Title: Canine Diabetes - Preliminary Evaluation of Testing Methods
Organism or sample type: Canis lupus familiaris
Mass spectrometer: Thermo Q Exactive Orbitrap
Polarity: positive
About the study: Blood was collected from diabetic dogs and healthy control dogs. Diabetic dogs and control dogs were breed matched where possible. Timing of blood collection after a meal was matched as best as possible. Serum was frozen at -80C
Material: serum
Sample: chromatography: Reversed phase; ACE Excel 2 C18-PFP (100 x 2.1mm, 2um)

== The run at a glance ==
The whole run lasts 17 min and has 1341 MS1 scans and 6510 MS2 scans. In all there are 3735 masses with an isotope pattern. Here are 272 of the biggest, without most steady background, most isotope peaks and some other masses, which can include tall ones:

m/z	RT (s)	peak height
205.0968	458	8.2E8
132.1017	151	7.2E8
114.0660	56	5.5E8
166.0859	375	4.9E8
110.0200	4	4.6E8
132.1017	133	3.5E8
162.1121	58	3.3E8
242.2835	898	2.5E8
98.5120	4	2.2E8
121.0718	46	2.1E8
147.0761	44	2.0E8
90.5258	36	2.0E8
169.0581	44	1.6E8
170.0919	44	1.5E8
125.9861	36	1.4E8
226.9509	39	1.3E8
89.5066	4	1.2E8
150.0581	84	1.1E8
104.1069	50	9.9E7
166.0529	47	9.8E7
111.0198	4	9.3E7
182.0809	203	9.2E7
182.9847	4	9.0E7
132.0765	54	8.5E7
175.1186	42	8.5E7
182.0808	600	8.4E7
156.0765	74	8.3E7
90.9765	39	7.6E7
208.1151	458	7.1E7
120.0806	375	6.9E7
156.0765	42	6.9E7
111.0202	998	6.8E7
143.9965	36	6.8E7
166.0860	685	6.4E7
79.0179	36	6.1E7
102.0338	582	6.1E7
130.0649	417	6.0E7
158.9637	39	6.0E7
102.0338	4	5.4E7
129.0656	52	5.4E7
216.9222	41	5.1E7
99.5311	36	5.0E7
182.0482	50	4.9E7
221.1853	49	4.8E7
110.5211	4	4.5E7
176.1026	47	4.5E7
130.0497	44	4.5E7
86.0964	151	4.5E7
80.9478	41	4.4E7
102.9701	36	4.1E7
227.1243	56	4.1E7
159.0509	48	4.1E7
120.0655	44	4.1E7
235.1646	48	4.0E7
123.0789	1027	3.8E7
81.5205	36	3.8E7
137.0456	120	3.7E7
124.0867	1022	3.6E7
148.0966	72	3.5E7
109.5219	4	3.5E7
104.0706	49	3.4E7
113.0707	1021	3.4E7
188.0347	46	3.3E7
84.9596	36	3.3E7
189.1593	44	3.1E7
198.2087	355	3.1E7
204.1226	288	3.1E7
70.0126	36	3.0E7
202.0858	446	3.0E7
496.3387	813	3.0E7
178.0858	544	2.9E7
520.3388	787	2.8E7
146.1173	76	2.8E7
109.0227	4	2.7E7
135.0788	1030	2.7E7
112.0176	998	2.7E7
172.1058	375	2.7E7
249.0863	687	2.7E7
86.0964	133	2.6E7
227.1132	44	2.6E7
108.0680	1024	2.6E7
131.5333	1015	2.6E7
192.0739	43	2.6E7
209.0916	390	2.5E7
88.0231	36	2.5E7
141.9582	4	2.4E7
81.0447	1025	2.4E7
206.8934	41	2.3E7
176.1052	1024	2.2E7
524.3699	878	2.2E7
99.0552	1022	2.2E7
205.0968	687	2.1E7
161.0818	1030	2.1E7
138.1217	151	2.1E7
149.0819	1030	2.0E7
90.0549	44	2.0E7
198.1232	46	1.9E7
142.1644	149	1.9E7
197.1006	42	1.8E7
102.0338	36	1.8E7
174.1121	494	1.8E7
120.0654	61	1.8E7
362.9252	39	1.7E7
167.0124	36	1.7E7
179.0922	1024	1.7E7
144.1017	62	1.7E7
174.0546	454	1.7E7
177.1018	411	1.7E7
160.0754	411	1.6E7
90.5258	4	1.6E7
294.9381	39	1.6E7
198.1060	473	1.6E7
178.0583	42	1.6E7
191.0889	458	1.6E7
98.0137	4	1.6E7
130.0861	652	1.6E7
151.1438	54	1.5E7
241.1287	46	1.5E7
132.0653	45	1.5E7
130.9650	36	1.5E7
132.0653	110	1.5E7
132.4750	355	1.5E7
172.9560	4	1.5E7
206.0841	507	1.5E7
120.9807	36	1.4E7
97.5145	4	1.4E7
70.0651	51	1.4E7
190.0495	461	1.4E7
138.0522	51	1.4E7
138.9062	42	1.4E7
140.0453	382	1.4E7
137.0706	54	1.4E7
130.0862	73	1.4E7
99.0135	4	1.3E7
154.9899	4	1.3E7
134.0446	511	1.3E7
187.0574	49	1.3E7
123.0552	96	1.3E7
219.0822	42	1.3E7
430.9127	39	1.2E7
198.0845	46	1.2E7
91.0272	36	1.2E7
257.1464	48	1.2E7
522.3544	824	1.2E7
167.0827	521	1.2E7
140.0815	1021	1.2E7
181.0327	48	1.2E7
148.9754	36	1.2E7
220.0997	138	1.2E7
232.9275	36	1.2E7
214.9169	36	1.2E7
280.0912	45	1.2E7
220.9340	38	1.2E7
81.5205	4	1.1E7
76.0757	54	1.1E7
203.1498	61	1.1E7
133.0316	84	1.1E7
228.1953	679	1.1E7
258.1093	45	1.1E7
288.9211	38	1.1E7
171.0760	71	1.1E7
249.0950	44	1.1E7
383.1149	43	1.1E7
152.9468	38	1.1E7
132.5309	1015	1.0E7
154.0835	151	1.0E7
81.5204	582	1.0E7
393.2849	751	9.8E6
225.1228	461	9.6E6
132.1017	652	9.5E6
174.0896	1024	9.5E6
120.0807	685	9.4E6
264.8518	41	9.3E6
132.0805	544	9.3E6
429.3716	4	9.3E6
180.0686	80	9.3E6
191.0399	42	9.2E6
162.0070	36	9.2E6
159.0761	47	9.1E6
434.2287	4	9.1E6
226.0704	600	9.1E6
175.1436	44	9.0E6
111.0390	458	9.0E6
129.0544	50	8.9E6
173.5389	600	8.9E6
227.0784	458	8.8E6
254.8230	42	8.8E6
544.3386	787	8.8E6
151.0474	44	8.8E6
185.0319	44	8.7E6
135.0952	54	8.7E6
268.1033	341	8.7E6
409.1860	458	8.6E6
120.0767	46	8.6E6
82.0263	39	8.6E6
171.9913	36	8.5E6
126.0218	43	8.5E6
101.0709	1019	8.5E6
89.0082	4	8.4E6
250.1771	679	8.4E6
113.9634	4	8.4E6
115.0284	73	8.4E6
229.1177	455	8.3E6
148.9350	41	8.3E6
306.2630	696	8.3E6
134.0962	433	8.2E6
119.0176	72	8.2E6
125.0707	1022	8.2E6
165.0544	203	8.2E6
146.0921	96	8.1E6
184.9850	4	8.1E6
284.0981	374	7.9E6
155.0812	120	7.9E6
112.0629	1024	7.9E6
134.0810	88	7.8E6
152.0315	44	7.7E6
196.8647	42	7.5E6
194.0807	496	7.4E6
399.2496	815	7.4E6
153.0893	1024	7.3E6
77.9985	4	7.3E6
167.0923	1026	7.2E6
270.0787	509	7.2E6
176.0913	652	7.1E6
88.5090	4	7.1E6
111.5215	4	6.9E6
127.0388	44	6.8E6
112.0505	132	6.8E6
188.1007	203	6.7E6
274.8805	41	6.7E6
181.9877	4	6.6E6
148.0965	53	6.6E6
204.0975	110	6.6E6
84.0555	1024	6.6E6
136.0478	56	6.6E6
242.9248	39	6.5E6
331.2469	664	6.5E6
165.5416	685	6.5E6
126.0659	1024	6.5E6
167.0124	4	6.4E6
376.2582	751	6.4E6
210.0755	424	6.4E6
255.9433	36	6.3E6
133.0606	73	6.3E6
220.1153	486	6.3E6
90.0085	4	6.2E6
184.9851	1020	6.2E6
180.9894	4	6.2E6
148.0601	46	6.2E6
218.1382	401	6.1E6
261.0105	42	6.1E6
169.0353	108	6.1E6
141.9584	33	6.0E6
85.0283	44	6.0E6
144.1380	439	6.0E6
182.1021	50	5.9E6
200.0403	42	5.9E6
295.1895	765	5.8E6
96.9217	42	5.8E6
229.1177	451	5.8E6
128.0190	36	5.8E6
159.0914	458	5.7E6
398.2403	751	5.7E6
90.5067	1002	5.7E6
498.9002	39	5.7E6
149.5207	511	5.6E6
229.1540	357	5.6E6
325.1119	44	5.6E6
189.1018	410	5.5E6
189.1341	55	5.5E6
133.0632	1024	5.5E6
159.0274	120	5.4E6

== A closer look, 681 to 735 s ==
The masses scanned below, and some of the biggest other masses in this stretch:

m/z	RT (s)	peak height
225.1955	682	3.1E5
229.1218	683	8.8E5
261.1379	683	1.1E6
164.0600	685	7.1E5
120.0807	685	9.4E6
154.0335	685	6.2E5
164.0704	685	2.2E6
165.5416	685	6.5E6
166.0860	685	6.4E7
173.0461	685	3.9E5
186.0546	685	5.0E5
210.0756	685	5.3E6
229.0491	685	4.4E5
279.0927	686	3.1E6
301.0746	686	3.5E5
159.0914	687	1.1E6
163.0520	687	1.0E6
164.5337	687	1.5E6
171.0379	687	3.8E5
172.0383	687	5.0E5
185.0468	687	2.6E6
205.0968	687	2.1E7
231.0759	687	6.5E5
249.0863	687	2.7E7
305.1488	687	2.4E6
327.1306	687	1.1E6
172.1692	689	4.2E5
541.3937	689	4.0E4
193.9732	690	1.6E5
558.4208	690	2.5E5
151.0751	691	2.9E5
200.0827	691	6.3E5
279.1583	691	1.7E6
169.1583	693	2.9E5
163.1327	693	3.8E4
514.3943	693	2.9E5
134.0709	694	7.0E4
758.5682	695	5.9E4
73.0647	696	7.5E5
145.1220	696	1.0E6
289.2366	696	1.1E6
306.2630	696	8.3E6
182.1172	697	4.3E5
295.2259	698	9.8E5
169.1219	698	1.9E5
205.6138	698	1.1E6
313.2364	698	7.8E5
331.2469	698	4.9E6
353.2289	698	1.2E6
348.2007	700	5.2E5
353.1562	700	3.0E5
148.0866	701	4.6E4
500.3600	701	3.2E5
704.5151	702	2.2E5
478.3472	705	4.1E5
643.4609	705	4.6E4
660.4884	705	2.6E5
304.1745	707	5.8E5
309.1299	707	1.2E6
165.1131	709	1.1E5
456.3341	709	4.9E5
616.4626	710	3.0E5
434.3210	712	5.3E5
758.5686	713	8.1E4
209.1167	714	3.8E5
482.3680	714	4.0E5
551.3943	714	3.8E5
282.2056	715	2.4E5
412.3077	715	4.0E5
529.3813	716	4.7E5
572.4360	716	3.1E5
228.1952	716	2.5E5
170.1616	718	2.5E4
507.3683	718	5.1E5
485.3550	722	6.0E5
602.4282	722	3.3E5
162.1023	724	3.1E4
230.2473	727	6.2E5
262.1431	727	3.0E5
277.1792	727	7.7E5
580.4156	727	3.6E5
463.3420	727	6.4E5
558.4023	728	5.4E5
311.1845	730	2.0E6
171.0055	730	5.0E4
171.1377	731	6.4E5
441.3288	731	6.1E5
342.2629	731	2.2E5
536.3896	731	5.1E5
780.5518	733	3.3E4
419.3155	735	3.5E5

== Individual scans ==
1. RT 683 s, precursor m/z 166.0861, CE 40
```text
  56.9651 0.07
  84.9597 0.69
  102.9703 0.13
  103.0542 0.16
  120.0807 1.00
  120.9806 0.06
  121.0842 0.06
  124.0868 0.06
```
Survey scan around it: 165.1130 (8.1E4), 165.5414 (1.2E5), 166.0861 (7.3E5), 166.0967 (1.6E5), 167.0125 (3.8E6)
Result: Ion C9H12NO2+, likely [M+H]+ of C9H11NO2; structure open. (p = 0.98).
Fragment ions:
  103.0542: C8H7+ (CH5NO2 lost)
  120.0807: C8H10N+ (CH2O2 lost)
Chance of each structure for C9H11NO2 [M+H]+:
  Phenylalanine, NC(Cc1ccccc1)C(=O)O: 42%
  not listed: 58%

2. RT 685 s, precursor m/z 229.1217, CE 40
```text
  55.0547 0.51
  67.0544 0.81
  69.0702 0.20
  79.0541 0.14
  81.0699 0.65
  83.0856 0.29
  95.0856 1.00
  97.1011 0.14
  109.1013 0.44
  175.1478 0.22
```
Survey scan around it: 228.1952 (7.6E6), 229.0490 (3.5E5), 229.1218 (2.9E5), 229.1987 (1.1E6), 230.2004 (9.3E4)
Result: [M+H]+ of C15H16O2, probably Bisphenol A, CC(C)(c1ccc(O)cc1)c1ccc(O)cc1. (p = 0.80) The spectrum may be mixed.
Fragment ions:
  55.0547: C4H7+
  67.0544: C5H7+
  69.0702: C5H9+
  79.0541: C6H7+
  81.0699: C6H9+
  83.0856: C6H11+
  95.0856: C7H11+
  97.1011: C7H13+
  109.1013: C8H13+
Chance of each structure for C15H16O2 [M+H]+:
  Bisphenol A, CC(C)(c1ccc(O)cc1)c1ccc(O)cc1: 80%
  not listed: 20%

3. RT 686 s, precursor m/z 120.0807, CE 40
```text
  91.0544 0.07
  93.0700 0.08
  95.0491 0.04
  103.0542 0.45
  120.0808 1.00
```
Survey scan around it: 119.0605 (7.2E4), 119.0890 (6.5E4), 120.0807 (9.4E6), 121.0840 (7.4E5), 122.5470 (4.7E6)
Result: Composition C8H10N+; not identified further. (p = 1.00).
Fragment ions:
  91.0544: C7H7+ (CH3N lost)
  93.0700: C7H9+ (HCN lost)
  103.0542: C8H7+ (NH3 lost)
  120.0808: C8H10N+ (precursor)

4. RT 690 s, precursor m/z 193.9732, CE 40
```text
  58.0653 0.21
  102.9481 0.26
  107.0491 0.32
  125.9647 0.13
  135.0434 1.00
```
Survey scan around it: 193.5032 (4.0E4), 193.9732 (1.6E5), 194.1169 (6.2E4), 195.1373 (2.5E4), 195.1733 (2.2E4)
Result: Formula: undetermined. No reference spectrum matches.

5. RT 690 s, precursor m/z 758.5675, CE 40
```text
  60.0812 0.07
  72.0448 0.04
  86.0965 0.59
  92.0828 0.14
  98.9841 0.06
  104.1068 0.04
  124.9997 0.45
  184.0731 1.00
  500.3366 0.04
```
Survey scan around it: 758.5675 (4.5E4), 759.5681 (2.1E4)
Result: PC 34:2, C42H80NO8P, [M+H]+; phosphatidylcholine by its class-specific fragments. Only the total of carbons and double bonds is known.
Fragment ions:
  60.0812: C3H10N+
  72.0448: C3H6NO+
  86.0965: C5H12N+
  98.9841: H4O4P+
  104.1068: C5H14NO+
  124.9997: C2H6O4P+
  184.0731: C5H15NO4P+

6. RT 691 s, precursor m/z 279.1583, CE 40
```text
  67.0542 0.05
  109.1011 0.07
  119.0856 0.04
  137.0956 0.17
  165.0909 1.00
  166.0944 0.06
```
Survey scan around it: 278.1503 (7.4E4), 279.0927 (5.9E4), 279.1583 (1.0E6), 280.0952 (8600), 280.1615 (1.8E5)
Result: Composition C16H23O4+; not identified further. (p = 1.00).
Fragment ions:
  67.0542: C5H7+
  109.1011: C8H13+
  119.0856: C9H11+
  137.0956: C9H13O+
  165.0909: C10H13O2+

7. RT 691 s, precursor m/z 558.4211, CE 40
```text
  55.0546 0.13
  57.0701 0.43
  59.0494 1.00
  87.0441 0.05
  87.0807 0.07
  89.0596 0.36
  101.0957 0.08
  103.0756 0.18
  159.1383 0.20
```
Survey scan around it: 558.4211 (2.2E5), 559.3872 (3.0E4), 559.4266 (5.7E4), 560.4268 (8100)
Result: Ion C27H60NO10+, likely [M+NH4]+ of C27H56O10; structure open. (p = 0.95). Class: Organooxygen compounds.
Fragment ions:
  55.0546: C4H7+
  57.0701: C4H9+
  59.0494: C3H7O+
  87.0441: C4H7O2+
  87.0807: C5H11O+
  89.0596: C4H9O2+
  101.0957: C6H13O+
  103.0756: C5H11O2+
  159.1383: C9H19O2+

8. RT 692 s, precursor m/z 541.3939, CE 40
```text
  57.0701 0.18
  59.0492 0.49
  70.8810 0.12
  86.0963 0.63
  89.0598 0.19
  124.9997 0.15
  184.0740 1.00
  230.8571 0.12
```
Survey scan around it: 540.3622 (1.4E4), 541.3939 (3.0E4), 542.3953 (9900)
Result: Appears at about the same time as scan 7, and together they fit one molecule, C27H56O10, as [M+NH4]+ there and [M+H]+ here. Without that clue: Formula: undetermined. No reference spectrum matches.

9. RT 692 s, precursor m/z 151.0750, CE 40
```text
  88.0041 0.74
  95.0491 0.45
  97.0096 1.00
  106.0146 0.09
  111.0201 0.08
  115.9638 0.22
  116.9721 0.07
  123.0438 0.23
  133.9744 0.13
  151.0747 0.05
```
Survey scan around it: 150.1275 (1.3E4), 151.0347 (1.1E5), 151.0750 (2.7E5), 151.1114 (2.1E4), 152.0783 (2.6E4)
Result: Composition C9H11O2+; not identified further. May be an in-source fragment. Much of the strong signal is not assigned to this ion.

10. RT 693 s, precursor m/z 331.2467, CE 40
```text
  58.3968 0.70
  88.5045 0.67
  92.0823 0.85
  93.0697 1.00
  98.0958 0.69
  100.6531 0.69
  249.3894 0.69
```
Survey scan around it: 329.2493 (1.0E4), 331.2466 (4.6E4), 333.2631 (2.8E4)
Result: Composition C18H35O5+; not identified further. This scan alone may not settle the call. Much of the strong signal is not assigned to this ion.

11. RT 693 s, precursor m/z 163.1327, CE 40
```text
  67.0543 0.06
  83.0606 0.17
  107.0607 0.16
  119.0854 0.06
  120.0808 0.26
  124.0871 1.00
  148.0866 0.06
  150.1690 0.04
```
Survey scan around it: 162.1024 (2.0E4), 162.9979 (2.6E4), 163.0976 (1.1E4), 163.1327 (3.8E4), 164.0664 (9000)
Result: Formula: undetermined. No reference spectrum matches. The spectrum may be mixed.

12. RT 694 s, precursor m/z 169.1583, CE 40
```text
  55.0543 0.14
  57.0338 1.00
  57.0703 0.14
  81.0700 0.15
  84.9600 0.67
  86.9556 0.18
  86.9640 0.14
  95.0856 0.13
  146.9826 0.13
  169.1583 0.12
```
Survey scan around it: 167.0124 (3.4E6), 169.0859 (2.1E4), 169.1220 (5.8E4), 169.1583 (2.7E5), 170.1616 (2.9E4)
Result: Tentative composition C11H21O+. (p = 0.90).
Fragment ions:
  55.0543: C4H7+
  57.0338: C3H5O+
  57.0703: C4H9+
  81.0700: C6H9+ (C5H12O lost)
  95.0856: C7H11+ (C4H10O lost)
  169.1583: C11H21O+ (precursor)
Chance of each structure for C11H20O [M+H]+:
  2-(2-methylpropyl)hept-2-enal, CCCCC=C(C=O)CC(C)C: 6%
  undec-10-en-3-one, C=CCCCCCCC(=O)CC: 4%
  not listed: 90%

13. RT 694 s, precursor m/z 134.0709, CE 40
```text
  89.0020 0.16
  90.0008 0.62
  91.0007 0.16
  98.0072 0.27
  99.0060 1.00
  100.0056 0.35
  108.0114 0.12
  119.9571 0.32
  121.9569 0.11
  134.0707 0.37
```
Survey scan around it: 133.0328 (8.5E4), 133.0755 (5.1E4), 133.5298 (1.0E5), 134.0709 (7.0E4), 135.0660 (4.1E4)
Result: Tentative composition C7H8N3+. The call may need more than this one scan. Much of the strong signal is not assigned to this ion. The spectrum may be mixed.

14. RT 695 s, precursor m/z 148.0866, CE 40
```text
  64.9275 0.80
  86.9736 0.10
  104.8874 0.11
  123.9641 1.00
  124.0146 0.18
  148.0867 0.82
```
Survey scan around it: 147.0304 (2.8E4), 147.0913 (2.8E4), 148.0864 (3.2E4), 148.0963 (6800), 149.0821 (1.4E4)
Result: Likely inorganic or metal-containing ion. This scan alone may not settle the call. (p = 0.78)

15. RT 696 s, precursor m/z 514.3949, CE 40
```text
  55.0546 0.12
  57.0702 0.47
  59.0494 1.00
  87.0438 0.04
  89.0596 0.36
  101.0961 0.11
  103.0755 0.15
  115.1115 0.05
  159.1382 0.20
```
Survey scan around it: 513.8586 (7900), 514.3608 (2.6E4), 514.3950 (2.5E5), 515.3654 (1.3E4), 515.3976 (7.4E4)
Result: Tentative composition C25H56NO9+. (p = 0.58).
Fragment ions:
  55.0546: C4H7+
  57.0702: C4H9+
  59.0494: C3H7O+
  87.0438: C4H7O2+
  89.0596: C4H9O2+
  101.0961: C6H13O+
  103.0755: C5H11O2+
  115.1115: C7H15O+
  159.1382: C9H19O2+

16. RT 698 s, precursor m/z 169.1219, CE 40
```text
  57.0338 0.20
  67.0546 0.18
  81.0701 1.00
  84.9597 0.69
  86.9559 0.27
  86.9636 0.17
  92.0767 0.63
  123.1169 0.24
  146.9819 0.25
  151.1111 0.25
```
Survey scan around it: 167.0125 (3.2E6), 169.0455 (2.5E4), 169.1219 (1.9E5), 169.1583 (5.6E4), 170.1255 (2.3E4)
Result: Composition C10H17O2+; not identified further. Much of the strong signal is not assigned to this ion.

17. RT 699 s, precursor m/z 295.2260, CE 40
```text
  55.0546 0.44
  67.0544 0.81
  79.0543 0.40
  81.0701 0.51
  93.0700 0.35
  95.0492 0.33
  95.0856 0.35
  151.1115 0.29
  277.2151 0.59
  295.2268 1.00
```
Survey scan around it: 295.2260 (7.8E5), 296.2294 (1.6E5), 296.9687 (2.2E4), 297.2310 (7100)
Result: Appears at about the same time as scan 10, and the two masses fit one molecule, C18H34O5, as [M+H]+ there and [M+H-2H2O]+ here. That would make the ion C18H31O3+.
Fragment ions:
  55.0546: C4H7+
  67.0544: C5H7+
  79.0543: C6H7+
  81.0701: C6H9+
  93.0700: C7H9+
  95.0492: C6H7O+
  95.0856: C7H11+
  151.1115: C10H15O+
  277.2151: C18H29O2+ (H2O lost)
  295.2268: C18H31O3+ (precursor)

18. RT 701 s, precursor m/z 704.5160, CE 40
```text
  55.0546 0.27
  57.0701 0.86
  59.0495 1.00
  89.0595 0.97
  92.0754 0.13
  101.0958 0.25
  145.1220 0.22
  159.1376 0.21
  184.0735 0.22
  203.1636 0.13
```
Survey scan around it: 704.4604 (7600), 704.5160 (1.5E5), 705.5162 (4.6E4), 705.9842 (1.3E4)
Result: Ion C34H74NO13+, likely [M+NH4]+ of C34H70O13; structure open. (p = 0.92). Class: Organooxygen compounds.
Fragment ions:
  55.0546: C4H7+
  57.0701: C4H9+
  59.0495: C3H7O+
  89.0595: C4H9O2+
  101.0958: C6H13O+
  145.1220: C8H17O2+
  159.1376: C9H19O2+
  203.1636: C11H23O3+

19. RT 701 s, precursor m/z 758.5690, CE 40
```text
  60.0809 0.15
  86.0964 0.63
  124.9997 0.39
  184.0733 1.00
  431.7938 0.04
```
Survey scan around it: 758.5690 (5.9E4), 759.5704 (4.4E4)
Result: [M+H]+ of PC 34:2, C42H80NO8P (rule-based lipid annotation).
Fragment ions:
  60.0809: C3H10N+
  86.0964: C5H12N+
  124.9997: C2H6O4P+
  184.0733: C5H15NO4P+

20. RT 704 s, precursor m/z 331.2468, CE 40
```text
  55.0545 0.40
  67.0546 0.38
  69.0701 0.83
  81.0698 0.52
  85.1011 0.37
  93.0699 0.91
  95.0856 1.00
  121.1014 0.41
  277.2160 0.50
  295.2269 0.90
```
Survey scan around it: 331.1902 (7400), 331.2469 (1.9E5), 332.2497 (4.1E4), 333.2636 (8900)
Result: Ion C18H35O5+, likely [M+H]+ of C18H34O5; structure open. (p = 0.92).
Fragment ions:
  55.0545: C4H7+
  67.0546: C5H7+
  69.0701: C5H9+
  81.0698: C6H9+
  85.1011: C6H13+
  93.0699: C7H9+
  95.0856: C7H11+
  121.1014: C9H13+
  277.2160: C18H29O2+ (3 H2O lost)
  295.2269: C18H31O3+ (2 H2O lost)

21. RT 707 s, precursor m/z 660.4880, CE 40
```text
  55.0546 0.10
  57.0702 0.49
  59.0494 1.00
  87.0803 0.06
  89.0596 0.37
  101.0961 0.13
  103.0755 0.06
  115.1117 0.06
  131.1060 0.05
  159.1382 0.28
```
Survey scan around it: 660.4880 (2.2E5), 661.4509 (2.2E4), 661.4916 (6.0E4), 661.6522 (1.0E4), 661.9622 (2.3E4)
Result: Ion C32H70NO12+, likely [M+NH4]+ of C32H66O12; structure open. (p = 0.95). Class: Organooxygen compounds.
Fragment ions:
  55.0546: C4H7+
  57.0702: C4H9+
  59.0494: C3H7O+
  87.0803: C5H11O+
  89.0596: C4H9O2+
  101.0961: C6H13O+
  103.0755: C5H11O2+
  115.1117: C7H15O+
  131.1060: C7H15O2+
  159.1382: C9H19O2+

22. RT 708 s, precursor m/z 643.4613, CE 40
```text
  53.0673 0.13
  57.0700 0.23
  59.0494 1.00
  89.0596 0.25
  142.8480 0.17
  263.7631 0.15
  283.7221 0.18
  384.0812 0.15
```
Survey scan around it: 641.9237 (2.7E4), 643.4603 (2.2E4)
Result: Comes out with scan 21, and together they fit one molecule, C32H66O12, as [M+NH4]+ there and [M+H]+ here. That would make the ion C32H67O12+.
Fragment ions:
  57.0700: C4H9+
  59.0494: C3H7O+
  89.0596: C4H9O2+

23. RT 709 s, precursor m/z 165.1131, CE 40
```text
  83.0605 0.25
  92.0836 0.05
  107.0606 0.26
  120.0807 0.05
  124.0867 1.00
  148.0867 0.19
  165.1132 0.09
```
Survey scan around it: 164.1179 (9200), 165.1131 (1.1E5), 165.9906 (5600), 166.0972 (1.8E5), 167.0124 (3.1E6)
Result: Composition C8H13N4+; not identified further. (p = 1.00).
Fragment ions:
  83.0605: C4H7N2+ (C4H6N2 lost)
  107.0606: C6H7N2+ (C2H6N2 lost)
  124.0867: C6H10N3+ (C2H3N lost)
  148.0867: C8H10N3+ (NH3 lost)
  165.1132: C8H13N4+ (precursor)

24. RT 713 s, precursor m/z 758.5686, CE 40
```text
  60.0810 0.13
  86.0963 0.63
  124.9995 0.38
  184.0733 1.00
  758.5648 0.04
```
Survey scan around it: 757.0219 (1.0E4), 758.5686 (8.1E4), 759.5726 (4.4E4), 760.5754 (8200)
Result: phosphatidylcholine; PC 34:2; C42H80NO8P; [M+H]+. Sum composition; the individual chains are not resolved.
Fragment ions:
  60.0810: C3H10N+
  86.0963: C5H12N+
  124.9995: C2H6O4P+
  184.0733: C5H15NO4P+
  758.5648: C42H81NO8P+ (precursor)

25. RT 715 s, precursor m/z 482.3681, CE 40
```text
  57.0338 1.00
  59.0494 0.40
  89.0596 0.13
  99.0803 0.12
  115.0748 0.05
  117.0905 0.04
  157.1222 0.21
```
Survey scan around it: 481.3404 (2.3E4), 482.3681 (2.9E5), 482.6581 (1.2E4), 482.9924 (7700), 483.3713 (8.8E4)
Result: Ion C24H52NO8+, likely [M+NH4]+ of C24H48O8; structure open. (p = 0.85). Class: Organooxygen compounds.
Fragment ions:
  57.0338: C3H5O+
  59.0494: C3H7O+
  89.0596: C4H9O2+
  99.0803: C6H11O+
  115.0748: C6H11O2+
  117.0905: C6H13O2+
  157.1222: C9H17O2+
Chance of each structure for C24H48O8 [M+NH4]+:
  C=CCOCC(C)OCC(C)OCC(C)OCC(C)OCC(C)OCC(C)OCC(C)O (in silico): 22%
  not listed: 78%

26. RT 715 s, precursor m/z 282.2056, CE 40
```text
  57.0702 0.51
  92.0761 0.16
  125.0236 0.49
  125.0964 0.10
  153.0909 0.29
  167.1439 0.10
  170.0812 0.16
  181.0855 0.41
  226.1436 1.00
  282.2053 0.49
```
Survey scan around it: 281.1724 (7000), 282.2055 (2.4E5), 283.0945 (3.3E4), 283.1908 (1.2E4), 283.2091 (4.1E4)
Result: Ion C16H28NO3+, likely [M+H]+ of C16H27NO3; structure open. (p = 0.93).
Fragment ions:
  57.0702: C4H9+
  125.0236: C6H5O3+
  125.0964: C8H13O+
  153.0909: C9H13O2+
  167.1439: C11H19O+
  170.0812: C8H12NO3+
  181.0855: C10H13O3+
  226.1436: C12H20NO3+ (C4H8 lost)
  282.2053: C16H28NO3+ (precursor)

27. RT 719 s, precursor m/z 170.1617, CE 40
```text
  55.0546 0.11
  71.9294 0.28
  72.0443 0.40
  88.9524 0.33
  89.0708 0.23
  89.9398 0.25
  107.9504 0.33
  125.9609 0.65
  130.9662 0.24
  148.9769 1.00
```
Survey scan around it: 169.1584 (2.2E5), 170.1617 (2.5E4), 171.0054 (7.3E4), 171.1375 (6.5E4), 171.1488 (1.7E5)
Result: Tentative composition C11H21O+. The selected precursor is its M+1 isotope peak.

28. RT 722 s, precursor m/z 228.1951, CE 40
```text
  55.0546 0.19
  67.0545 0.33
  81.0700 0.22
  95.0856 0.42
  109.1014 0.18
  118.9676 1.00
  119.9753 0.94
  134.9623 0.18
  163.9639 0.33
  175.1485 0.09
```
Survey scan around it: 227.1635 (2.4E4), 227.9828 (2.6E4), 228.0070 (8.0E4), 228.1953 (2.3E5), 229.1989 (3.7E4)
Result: Tentative composition C13H26NO2+. The call may need more than this one scan. Much of the strong signal is not assigned to this ion.

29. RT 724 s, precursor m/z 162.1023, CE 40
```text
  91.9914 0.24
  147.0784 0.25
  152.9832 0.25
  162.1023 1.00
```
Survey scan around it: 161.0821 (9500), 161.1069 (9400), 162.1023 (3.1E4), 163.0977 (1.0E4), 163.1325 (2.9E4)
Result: Tentative composition C9H12N3+.

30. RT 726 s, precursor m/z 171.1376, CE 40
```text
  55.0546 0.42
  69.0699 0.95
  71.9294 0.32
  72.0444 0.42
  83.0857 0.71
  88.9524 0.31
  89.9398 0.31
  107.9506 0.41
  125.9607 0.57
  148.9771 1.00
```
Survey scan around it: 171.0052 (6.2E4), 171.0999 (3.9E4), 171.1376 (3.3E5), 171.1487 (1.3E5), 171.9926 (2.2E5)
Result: Ion C10H19O2+, likely [M+H]+ of C10H18O2; structure open. Much of the strong signal is not assigned to this ion.

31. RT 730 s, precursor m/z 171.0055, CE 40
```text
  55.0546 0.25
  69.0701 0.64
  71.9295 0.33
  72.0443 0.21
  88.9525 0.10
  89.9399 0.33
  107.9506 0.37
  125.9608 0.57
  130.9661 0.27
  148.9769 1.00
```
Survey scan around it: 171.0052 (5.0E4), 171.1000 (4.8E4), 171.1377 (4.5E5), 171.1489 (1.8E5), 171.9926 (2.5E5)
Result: Likely inorganic or metal-containing ion. (p = 0.80) The spectrum may be mixed.

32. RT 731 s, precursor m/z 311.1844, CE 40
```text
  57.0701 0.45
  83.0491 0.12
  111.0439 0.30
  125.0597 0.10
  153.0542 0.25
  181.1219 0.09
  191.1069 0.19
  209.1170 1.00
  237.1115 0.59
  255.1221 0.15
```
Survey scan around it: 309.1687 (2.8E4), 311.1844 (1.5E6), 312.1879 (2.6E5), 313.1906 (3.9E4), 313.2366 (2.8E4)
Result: Composition C17H27O5+; not identified further. (p = 0.99).
Fragment ions:
  57.0701: C4H9+
  83.0491: C5H7O+
  111.0439: C6H7O2+
  125.0597: C7H9O2+
  153.0542: C8H9O3+
  181.1219: C11H17O2+
  191.1069: C12H15O2+
  209.1170: C12H17O3+
  237.1115: C13H17O4+ (C4H10O lost)
  255.1221: C13H19O5+ (C4H8 lost)

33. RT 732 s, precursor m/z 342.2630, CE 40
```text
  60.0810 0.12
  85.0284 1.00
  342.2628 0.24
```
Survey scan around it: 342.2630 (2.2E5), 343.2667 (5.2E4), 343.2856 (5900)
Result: Composition C19H36NO4+; not identified further. (p = 1.00). Class: Fatty Acyls.
Fragment ions:
  60.0810: C3H10N+
  85.0284: C4H5O2+
  342.2628: C19H36NO4+ (precursor)

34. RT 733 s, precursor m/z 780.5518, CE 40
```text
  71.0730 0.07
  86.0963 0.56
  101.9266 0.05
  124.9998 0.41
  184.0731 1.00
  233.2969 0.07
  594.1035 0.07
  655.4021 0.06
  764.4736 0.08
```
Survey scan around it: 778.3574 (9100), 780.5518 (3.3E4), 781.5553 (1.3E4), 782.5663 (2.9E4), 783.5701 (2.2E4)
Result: Composition C44H79NO8P+; not identified further. (p = 1.00). Class: Glycerophospholipids.
Fragment ions:
  86.0963: C5H12N+
  124.9998: C2H6O4P+
  184.0731: C5H15NO4P+

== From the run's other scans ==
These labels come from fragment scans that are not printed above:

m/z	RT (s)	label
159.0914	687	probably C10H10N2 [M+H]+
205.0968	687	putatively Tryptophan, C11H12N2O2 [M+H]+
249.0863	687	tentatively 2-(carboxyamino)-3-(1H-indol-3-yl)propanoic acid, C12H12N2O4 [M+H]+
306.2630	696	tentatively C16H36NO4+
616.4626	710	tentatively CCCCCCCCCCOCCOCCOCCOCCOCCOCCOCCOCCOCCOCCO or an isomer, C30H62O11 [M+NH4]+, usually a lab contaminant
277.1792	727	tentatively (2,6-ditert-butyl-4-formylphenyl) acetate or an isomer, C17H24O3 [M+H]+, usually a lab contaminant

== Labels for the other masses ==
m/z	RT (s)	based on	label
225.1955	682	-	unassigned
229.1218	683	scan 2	likely Bisphenol A, C15H16O2 [M+H]+ (the spectrum may be mixed)
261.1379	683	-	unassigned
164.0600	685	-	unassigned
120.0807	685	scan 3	C8H10N+
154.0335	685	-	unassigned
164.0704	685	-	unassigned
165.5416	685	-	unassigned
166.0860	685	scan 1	probably C9H11NO2 [M+H]+
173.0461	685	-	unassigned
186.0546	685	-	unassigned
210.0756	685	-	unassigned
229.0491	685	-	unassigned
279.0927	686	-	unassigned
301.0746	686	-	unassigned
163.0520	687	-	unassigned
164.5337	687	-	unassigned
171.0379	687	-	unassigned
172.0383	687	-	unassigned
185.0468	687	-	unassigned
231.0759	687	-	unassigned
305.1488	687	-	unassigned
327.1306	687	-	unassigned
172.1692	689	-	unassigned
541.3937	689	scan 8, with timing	probably [M+H]+ of the molecule that gives 558.4208 (C27H56O10)
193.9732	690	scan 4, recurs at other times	unassigned (perhaps background, or a peak's tail)
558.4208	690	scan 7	probably C27H56O10 [M+NH4]+
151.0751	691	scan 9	probably C9H11O2+ (the spectrum may be mixed)
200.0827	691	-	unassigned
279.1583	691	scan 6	C16H23O4+
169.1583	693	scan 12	tentatively C11H21O+
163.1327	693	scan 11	unassigned
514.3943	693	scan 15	tentatively C25H56NO9+
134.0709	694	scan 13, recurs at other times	tentatively C7H8N3+ (the spectrum may be mixed) (perhaps background, or a peak's tail)
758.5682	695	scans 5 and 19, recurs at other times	PC 34:2, C42H80NO8P [M+H]+ (perhaps background, or a peak's tail)
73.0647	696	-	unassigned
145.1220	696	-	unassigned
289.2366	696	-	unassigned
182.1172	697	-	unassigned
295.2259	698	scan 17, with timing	probably [M+H-2H2O]+ of the molecule that gives 331.2469 (C18H34O5)
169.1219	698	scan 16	probably C10H17O2+ (the spectrum may be mixed)
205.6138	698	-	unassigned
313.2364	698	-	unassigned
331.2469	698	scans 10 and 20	probably C18H34O5 [M+H]+
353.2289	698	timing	probably [M+Na]+ of the molecule that gives 331.2469 (C18H34O5)
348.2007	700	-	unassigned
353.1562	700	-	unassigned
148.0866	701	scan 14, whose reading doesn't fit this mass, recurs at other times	unassigned (perhaps background, or a peak's tail)
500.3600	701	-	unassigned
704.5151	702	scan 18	probably C34H70O13 [M+NH4]+
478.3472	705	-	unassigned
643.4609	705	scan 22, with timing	probably [M+H]+ of the molecule that gives 660.4884 (C32H66O12)
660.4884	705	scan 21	probably C32H66O12 [M+NH4]+
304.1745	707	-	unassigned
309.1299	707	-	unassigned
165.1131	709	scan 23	C8H13N4+
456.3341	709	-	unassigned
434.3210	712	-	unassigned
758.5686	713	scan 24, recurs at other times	PC 34:2, C42H80NO8P [M+H]+ (perhaps background, or a peak's tail)
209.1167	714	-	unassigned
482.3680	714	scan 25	probably C24H48O8 [M+NH4]+
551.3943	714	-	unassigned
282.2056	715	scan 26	probably C16H27NO3 [M+H]+
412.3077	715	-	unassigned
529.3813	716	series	likely an ethoxylated polymer, one of a series 44.026 Da apart in neutral mass
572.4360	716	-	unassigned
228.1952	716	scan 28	tentatively C13H26NO2+ (the spectrum may be mixed)
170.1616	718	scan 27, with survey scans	probably an isotope peak of 169.1583
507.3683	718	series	likely an ethoxylated polymer, one of a series 44.026 Da apart in neutral mass
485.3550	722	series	likely an ethoxylated polymer, one of a series 44.026 Da apart in neutral mass
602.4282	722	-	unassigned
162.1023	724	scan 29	tentatively C9H12N3+
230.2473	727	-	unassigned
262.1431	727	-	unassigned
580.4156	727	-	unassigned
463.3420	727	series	likely an ethoxylated polymer, one of a series 44.026 Da apart in neutral mass
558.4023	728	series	likely an ethoxylated polymer, one of a series 44.026 Da apart in neutral mass
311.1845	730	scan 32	C17H27O5+
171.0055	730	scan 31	probably an inorganic or metal-containing ion
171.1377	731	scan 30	probably C10H18O2 [M+H]+ (the spectrum may be mixed)
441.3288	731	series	likely an ethoxylated polymer, one of a series 44.026 Da apart in neutral mass
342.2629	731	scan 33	C19H36NO4+
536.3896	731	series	likely an ethoxylated polymer, one of a series 44.026 Da apart in neutral mass
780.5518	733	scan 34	C44H79NO8P+
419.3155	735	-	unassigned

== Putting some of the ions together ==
- At 690 s, 2 masses probably come from one molecule, C27H56O10: 558.4208 [M+NH4]+ and 541.3937 [M+H]+.
- At 698 s, 3 masses probably come from one molecule, C18H34O5: 331.2469 [M+H]+, 353.2289 [M+Na]+ and 295.2259 [M+H-2H2O]+.
- At 705 s, 2 masses probably come from one molecule, C32H66O12: 660.4884 [M+NH4]+ and 643.4609 [M+H]+.